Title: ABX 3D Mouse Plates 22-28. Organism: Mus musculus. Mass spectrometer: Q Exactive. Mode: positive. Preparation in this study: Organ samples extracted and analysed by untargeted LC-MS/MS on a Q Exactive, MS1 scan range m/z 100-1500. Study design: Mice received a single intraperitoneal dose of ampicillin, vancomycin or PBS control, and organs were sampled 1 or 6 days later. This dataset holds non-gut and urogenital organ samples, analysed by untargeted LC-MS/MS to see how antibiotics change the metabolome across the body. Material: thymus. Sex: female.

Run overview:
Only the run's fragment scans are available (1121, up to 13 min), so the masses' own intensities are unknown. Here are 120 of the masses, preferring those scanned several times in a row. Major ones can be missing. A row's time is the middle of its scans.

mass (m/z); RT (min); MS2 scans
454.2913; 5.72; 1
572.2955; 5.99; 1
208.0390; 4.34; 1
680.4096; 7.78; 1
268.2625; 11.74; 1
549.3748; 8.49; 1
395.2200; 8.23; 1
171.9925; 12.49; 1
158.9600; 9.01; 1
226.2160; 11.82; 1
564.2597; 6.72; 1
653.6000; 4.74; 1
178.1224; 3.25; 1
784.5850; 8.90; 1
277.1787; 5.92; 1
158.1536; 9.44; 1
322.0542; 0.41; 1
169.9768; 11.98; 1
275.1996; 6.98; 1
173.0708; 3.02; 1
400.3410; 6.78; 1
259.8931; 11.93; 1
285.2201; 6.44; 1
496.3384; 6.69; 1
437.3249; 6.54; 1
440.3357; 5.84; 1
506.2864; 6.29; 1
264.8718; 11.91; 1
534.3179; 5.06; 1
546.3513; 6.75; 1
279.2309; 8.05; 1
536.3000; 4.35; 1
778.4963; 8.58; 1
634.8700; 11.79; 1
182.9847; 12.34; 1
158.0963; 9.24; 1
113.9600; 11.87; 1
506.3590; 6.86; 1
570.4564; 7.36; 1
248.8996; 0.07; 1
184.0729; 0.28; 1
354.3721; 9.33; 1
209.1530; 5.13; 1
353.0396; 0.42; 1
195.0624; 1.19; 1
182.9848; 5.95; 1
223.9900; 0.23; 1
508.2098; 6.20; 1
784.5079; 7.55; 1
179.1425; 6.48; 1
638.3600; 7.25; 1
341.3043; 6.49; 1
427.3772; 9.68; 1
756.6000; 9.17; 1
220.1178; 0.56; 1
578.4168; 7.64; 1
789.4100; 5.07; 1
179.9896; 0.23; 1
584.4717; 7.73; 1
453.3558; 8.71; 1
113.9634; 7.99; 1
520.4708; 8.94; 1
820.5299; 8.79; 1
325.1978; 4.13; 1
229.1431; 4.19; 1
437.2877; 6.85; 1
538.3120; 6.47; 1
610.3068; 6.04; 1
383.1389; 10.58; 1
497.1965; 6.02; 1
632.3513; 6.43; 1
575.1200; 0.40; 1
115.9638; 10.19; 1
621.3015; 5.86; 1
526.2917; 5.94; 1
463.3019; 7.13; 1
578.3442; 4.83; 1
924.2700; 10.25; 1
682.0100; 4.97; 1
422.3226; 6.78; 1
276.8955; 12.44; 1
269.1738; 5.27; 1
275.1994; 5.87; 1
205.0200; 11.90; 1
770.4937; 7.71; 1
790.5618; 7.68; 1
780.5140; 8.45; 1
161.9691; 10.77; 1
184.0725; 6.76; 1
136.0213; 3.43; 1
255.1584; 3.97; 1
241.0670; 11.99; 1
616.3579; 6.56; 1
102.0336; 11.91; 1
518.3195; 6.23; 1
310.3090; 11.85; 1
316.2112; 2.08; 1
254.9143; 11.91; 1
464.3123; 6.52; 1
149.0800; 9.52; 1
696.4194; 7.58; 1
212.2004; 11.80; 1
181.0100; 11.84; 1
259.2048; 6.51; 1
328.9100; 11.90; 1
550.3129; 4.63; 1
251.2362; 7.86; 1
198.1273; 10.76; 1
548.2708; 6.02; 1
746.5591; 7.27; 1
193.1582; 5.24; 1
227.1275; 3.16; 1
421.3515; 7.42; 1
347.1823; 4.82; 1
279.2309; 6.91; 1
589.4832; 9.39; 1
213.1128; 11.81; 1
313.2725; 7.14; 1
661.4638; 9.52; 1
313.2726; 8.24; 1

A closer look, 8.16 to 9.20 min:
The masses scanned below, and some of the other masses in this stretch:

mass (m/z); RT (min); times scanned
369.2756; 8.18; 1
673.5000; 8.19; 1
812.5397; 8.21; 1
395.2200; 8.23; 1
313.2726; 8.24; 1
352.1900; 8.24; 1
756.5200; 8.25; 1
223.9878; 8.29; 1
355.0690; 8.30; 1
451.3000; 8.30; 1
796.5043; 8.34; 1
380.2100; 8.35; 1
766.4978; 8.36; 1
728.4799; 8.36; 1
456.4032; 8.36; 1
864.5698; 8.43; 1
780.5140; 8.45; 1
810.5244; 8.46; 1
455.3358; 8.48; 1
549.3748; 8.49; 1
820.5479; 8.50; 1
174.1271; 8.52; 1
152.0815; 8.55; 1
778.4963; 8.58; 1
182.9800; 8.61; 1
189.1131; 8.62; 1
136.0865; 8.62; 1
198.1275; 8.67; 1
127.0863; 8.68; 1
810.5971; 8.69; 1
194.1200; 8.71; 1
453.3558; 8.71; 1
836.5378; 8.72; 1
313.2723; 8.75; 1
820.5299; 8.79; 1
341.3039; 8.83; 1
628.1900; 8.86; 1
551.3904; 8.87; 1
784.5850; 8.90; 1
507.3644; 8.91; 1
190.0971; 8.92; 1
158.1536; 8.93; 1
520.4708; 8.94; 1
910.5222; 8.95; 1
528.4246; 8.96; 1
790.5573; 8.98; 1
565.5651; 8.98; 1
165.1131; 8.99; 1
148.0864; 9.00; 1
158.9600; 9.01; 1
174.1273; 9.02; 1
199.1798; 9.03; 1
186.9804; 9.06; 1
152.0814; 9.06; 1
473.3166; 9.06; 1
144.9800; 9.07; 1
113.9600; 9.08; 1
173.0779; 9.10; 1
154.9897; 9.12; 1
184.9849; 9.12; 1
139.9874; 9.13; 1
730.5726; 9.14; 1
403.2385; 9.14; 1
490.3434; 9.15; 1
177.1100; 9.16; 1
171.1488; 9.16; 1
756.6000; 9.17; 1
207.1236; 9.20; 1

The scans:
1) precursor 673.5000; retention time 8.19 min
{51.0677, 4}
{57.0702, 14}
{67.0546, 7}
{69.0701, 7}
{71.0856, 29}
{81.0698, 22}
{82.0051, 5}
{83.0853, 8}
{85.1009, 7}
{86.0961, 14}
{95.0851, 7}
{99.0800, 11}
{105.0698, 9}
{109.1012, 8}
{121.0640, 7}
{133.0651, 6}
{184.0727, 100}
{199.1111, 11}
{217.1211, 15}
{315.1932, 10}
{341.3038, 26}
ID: Small ions: 109.1012 C8H13+, 105.0698 C8H9+, 99.0800 C6H11O+, 95.0851 C7H11+, 86.0961 C5H12N+, 85.1009 C6H13+, 83.0853 C6H11+, 81.0698 C6H9+, 71.0856 C5H11+, 69.0701 C5H9+, 67.0546 C5H7+, 57.0702 C4H9+. No confident formula. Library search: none.

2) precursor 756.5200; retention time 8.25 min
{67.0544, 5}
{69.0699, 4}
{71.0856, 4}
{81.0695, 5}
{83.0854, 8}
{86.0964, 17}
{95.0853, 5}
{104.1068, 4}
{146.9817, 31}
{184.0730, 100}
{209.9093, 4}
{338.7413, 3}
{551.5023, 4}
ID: Small ions: 95.0853 C7H11+, 86.0964 C5H12N+, 83.0854 C6H11+, 67.0544 C5H7+. No confident formula. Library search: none.

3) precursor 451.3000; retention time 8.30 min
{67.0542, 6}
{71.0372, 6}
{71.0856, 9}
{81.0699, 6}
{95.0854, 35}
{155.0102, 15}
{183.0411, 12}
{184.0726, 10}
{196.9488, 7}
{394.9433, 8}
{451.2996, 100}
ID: Small ions: 95.0854 C7H11+, 81.0699 C6H9+, 71.0856 C5H11+, 67.0542 C5H7+. No confident formula. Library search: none.

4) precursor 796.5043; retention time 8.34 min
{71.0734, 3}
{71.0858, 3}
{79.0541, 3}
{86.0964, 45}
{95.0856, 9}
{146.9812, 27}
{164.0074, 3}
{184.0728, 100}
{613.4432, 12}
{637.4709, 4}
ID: Small ions: 95.0856 C7H11+, 86.0964 C5H12N+. No confident formula. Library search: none.

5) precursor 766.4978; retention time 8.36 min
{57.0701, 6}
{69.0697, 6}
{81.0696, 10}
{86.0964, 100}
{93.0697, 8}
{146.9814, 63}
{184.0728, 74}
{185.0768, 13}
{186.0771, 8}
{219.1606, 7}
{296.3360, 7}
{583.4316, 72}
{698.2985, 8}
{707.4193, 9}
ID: A weak lead: PC 34:6;O, C42H72NO9P, [M+H]+. A better scan would help confirm this.
Fragment ions:
  57.0701 = C4H9+
  69.0697 = C5H9+
  81.0696 = C6H9+
  86.0964 = C5H12N+
  93.0697 = C7H9+
  184.0728 = C5H15NO4P+
  583.4316 = C30H64O8P+ (loss of C12H9NO)

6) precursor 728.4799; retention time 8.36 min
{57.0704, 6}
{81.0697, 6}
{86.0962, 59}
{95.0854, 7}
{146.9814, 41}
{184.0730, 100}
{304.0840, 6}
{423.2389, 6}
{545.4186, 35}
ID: Small ions: 95.0854 C7H11+, 86.0962 C5H12N+, 81.0697 C6H9+, 57.0704 C4H9+. Candidate ion formulas, none certain: C37H72NNaO9P+ 0.11. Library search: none.

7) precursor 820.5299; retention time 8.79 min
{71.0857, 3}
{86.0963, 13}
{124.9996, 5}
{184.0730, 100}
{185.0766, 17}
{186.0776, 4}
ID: Ion formula probably C42H79NO12P+.
Fragment ions:
  86.0963 = C5H12N+
  124.9996 = C2H6O4P+
  184.0730 = C5H15NO4P+

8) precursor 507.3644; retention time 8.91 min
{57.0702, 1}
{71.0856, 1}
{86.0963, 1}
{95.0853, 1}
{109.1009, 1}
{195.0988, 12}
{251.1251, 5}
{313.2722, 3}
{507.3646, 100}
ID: Ion formula probably C28H52NaO6+.
Fragment ions:
  57.0702 = C4H9+
  71.0856 = C5H11+
  95.0853 = C7H11+
  109.1009 = C8H13+
  195.0988 = C9H16NaO3+
  251.1251 = C12H20NaO4+
  313.2722 = C19H37O3+ (loss of C9H15NaO3)
  507.3646 = C28H52NaO6+ precursor

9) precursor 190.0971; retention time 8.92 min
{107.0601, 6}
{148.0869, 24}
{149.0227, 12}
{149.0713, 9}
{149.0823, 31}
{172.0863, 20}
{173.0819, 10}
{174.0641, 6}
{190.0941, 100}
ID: Neutral losses: H2O to 172.0863, C2H2O to 148.0869. Small ions: 172.0863 C10H10N3+, 148.0869 C8H10N3+, 107.0601 C6H7N2+. No confident formula. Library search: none.

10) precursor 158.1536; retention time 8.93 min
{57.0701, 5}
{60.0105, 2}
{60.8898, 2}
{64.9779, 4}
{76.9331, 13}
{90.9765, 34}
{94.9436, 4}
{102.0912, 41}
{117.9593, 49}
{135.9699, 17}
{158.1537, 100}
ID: Ion C9H20NO+, likely [M+H]+ of C9H19NO; structure open.

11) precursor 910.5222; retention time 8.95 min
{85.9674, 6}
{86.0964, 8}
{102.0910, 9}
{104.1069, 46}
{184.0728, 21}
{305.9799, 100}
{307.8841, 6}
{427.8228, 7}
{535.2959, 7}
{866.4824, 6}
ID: Small ions: 104.1069 C5H14NO+, 102.0910 C5H12NO+, 86.0964 C5H12N+. Commonly read as 104.1069 (choline), though other structures fit. No confident formula. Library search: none.

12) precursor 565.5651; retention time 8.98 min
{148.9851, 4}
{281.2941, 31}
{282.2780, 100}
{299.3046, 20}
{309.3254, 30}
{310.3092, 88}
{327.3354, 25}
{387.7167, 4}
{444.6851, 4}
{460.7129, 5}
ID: [M+H]+ of C36H72N2O2; probably N-[2-(hexadecanoylamino)ethyl]octadecanamide, CCCCCCCCCCCCCCCCCC(=O)NCCNC(=O)CCCCCCCCCCCCCCC or a near isomer. Likely class: Fatty Acyls.
Fragment ions:
  281.2941 = C18H37N2+
  282.2780 = C18H36NO+
  299.3046 = C18H39N2O+
  309.3254 = C20H41N2+
  310.3092 = C20H40NO+
  327.3354 = C20H43N2O+

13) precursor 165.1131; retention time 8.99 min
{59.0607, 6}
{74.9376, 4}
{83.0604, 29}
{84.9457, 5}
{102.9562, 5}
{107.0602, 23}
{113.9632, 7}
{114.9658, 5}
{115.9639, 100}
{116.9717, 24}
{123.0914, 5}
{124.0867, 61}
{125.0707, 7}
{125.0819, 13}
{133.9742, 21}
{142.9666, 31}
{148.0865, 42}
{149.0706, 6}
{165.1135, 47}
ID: Ion formula probably C8H13N4+.

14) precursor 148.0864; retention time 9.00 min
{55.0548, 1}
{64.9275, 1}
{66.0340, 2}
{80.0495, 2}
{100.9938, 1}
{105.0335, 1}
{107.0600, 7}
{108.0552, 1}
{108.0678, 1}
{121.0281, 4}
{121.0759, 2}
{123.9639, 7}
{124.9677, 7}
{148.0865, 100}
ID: Ion formula probably C8H10N3+.

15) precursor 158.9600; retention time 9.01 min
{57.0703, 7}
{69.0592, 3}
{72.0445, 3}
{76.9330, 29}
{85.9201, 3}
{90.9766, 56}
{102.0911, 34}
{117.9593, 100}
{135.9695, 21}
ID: Reads as inorganic or metal-containing ion.

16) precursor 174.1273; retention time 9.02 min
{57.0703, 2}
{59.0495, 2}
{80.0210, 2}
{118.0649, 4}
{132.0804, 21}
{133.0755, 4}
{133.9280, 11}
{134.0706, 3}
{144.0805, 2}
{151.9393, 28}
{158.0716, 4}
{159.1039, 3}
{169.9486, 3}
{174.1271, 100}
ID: Composition C12H16N+; not identified further.

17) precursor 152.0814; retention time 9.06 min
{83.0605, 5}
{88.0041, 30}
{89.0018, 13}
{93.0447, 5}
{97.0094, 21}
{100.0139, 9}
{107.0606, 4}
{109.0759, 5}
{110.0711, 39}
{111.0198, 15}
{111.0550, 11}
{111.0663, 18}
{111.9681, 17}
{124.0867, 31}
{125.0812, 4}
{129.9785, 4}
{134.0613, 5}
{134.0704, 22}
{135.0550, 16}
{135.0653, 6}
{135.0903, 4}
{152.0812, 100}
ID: Ion formula probably C7H10N3O+.

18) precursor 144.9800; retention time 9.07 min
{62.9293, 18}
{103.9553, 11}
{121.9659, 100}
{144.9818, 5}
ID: Reads as inorganic or metal-containing ion. A better scan would help confirm this.

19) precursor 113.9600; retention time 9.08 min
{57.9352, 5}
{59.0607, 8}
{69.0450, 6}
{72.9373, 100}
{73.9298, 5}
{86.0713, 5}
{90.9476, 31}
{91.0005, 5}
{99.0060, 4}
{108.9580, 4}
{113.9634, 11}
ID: Reads as inorganic or metal-containing ion.

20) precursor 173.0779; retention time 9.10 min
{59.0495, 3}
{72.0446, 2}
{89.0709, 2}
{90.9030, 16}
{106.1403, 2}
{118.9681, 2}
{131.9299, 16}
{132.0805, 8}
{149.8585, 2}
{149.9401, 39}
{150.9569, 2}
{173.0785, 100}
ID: Reads as inorganic or metal-containing ion.

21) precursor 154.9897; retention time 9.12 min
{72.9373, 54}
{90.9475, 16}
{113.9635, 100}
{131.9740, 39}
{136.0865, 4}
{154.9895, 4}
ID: Reads as inorganic or metal-containing ion.

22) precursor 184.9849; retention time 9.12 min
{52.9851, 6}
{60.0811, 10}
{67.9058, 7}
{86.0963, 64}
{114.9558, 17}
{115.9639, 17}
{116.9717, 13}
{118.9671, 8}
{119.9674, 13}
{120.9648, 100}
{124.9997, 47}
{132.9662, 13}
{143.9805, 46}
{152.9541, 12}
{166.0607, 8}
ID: Reads as inorganic or metal-containing ion.

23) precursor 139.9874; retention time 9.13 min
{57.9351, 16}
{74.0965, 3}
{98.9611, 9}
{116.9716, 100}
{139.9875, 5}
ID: Probably not a sample metabolite as such: nickel adduct ion, NiC4H6N2+.

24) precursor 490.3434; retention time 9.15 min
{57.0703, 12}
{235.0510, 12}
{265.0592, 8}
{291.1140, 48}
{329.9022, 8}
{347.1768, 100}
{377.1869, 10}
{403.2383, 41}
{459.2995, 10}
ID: Ion formula probably C29H49NO3P+. This ion alone may not settle the call.
Fragment ions:
  57.0703 = C4H9+
  235.0510 = C12H12O3P+
  291.1140 = C16H20O3P+ (loss of C13H29N)
  347.1768 = C20H28O3P+ (loss of C9H21N)
  403.2383 = C24H36O3P+ (loss of C5H13N)

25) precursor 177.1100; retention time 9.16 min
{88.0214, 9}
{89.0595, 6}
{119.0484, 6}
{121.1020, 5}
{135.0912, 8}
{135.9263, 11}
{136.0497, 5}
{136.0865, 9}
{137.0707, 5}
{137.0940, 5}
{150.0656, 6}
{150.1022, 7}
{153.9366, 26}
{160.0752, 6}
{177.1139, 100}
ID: Small ions: 89.0595 C4H9O2+. Commonly read as 89.0595 (polyethylene glycol unit), though other structures fit. No confident formula. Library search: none.

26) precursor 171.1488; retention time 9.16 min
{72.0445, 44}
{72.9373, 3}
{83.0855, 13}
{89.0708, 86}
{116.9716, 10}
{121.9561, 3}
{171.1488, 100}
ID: [M+H]+ of C9H18N2O; best candidate, uncertain: 3-Cyclohexyl-1,1-dimethylurea, CN(C)C(=O)NC1CCCCC1.
Structure candidates for C9H18N2O [M+H]+, most likely first:
  3-Cyclohexyl-1,1-dimethylurea, CN(C)C(=O)NC1CCCCC1, p=0.58
  not listed, p=0.42
Fragment ions:
  72.0445 = C3H6NO+ (loss of C6H13N)
  83.0855 = C6H11+ (loss of C3H8N2O)
  89.0708 = C3H9N2O+ (loss of C6H10)
  171.1488 = C9H19N2O+ precursor

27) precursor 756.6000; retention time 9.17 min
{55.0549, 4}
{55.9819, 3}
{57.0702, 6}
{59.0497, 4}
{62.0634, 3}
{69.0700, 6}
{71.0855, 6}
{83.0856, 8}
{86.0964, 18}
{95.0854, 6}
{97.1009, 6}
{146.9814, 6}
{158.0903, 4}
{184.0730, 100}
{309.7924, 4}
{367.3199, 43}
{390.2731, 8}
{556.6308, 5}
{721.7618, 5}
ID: Small ions: 97.1009 C7H13+, 95.0854 C7H11+, 86.0964 C5H12N+, 83.0856 C6H11+, 71.0855 C5H11+, 69.0700 C5H9+, 57.0702 C4H9+. No confident formula. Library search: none.

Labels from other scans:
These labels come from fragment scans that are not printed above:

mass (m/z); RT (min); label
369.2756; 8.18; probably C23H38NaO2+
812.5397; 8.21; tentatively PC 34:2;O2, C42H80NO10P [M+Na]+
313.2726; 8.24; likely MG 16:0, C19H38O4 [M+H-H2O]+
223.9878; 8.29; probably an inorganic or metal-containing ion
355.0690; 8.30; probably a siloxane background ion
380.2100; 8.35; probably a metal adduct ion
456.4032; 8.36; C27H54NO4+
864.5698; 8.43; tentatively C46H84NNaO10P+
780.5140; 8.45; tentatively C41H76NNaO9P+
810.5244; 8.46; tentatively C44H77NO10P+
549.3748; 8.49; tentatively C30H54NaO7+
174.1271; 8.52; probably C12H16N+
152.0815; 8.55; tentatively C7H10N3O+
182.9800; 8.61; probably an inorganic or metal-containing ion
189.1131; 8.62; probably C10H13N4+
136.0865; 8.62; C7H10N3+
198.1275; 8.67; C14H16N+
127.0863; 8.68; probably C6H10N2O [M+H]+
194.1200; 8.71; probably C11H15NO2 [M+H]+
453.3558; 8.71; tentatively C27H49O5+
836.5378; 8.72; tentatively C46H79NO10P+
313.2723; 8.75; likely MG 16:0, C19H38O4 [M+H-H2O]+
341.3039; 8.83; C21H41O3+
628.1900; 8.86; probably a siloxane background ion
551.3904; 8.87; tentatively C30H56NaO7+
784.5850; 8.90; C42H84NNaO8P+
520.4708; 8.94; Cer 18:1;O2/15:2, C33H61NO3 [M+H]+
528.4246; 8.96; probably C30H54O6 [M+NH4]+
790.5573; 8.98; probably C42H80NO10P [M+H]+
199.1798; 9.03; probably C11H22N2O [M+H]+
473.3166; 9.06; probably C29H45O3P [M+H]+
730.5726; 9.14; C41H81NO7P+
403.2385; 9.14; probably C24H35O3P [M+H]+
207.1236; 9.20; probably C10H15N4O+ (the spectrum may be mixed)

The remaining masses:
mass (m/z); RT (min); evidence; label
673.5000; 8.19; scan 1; not assigned
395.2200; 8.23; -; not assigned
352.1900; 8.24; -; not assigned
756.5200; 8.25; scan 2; not assigned
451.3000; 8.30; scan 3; not assigned
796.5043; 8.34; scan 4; not assigned
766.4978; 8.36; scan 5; tentatively PC 34:6;O, C42H72NO9P [M+H]+
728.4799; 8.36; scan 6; not assigned
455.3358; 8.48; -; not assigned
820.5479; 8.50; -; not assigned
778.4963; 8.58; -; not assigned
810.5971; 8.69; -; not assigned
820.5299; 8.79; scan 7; tentatively C42H79NO12P+
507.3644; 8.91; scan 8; tentatively C28H52NaO6+
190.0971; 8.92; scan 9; not assigned
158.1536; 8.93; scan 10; probably C9H19NO [M+H]+
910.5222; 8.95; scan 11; not assigned
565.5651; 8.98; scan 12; likely N-[2-(hexadecanoylamino)ethyl]octadecanamide or an isomer, C36H72N2O2 [M+H]+, usually a lab contaminant
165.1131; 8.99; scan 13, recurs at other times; tentatively C8H13N4+ (perhaps background, or a peak's tail)
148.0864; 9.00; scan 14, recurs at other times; tentatively C8H10N3+ (perhaps background, or a peak's tail)
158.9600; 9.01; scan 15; probably an inorganic or metal-containing ion
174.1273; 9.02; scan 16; probably C12H16N+
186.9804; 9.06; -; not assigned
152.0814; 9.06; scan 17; tentatively C7H10N3O+
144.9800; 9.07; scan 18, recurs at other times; probably an inorganic or metal-containing ion (perhaps background, or a peak's tail)
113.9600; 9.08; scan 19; probably an inorganic or metal-containing ion
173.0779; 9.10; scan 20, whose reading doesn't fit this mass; not assigned
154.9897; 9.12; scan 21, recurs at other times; probably an inorganic or metal-containing ion (perhaps background, or a peak's tail)
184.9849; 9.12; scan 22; probably an inorganic or metal-containing ion
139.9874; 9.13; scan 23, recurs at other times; probably a nickel adduct ion (perhaps background, or a peak's tail)
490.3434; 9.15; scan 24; tentatively C29H49NO3P+
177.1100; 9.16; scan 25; not assigned
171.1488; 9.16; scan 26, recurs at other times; tentatively 3-Cyclohexyl-1,1-dimethylurea, C9H18N2O [M+H]+ (perhaps background, or a peak's tail)
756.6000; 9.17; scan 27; not assigned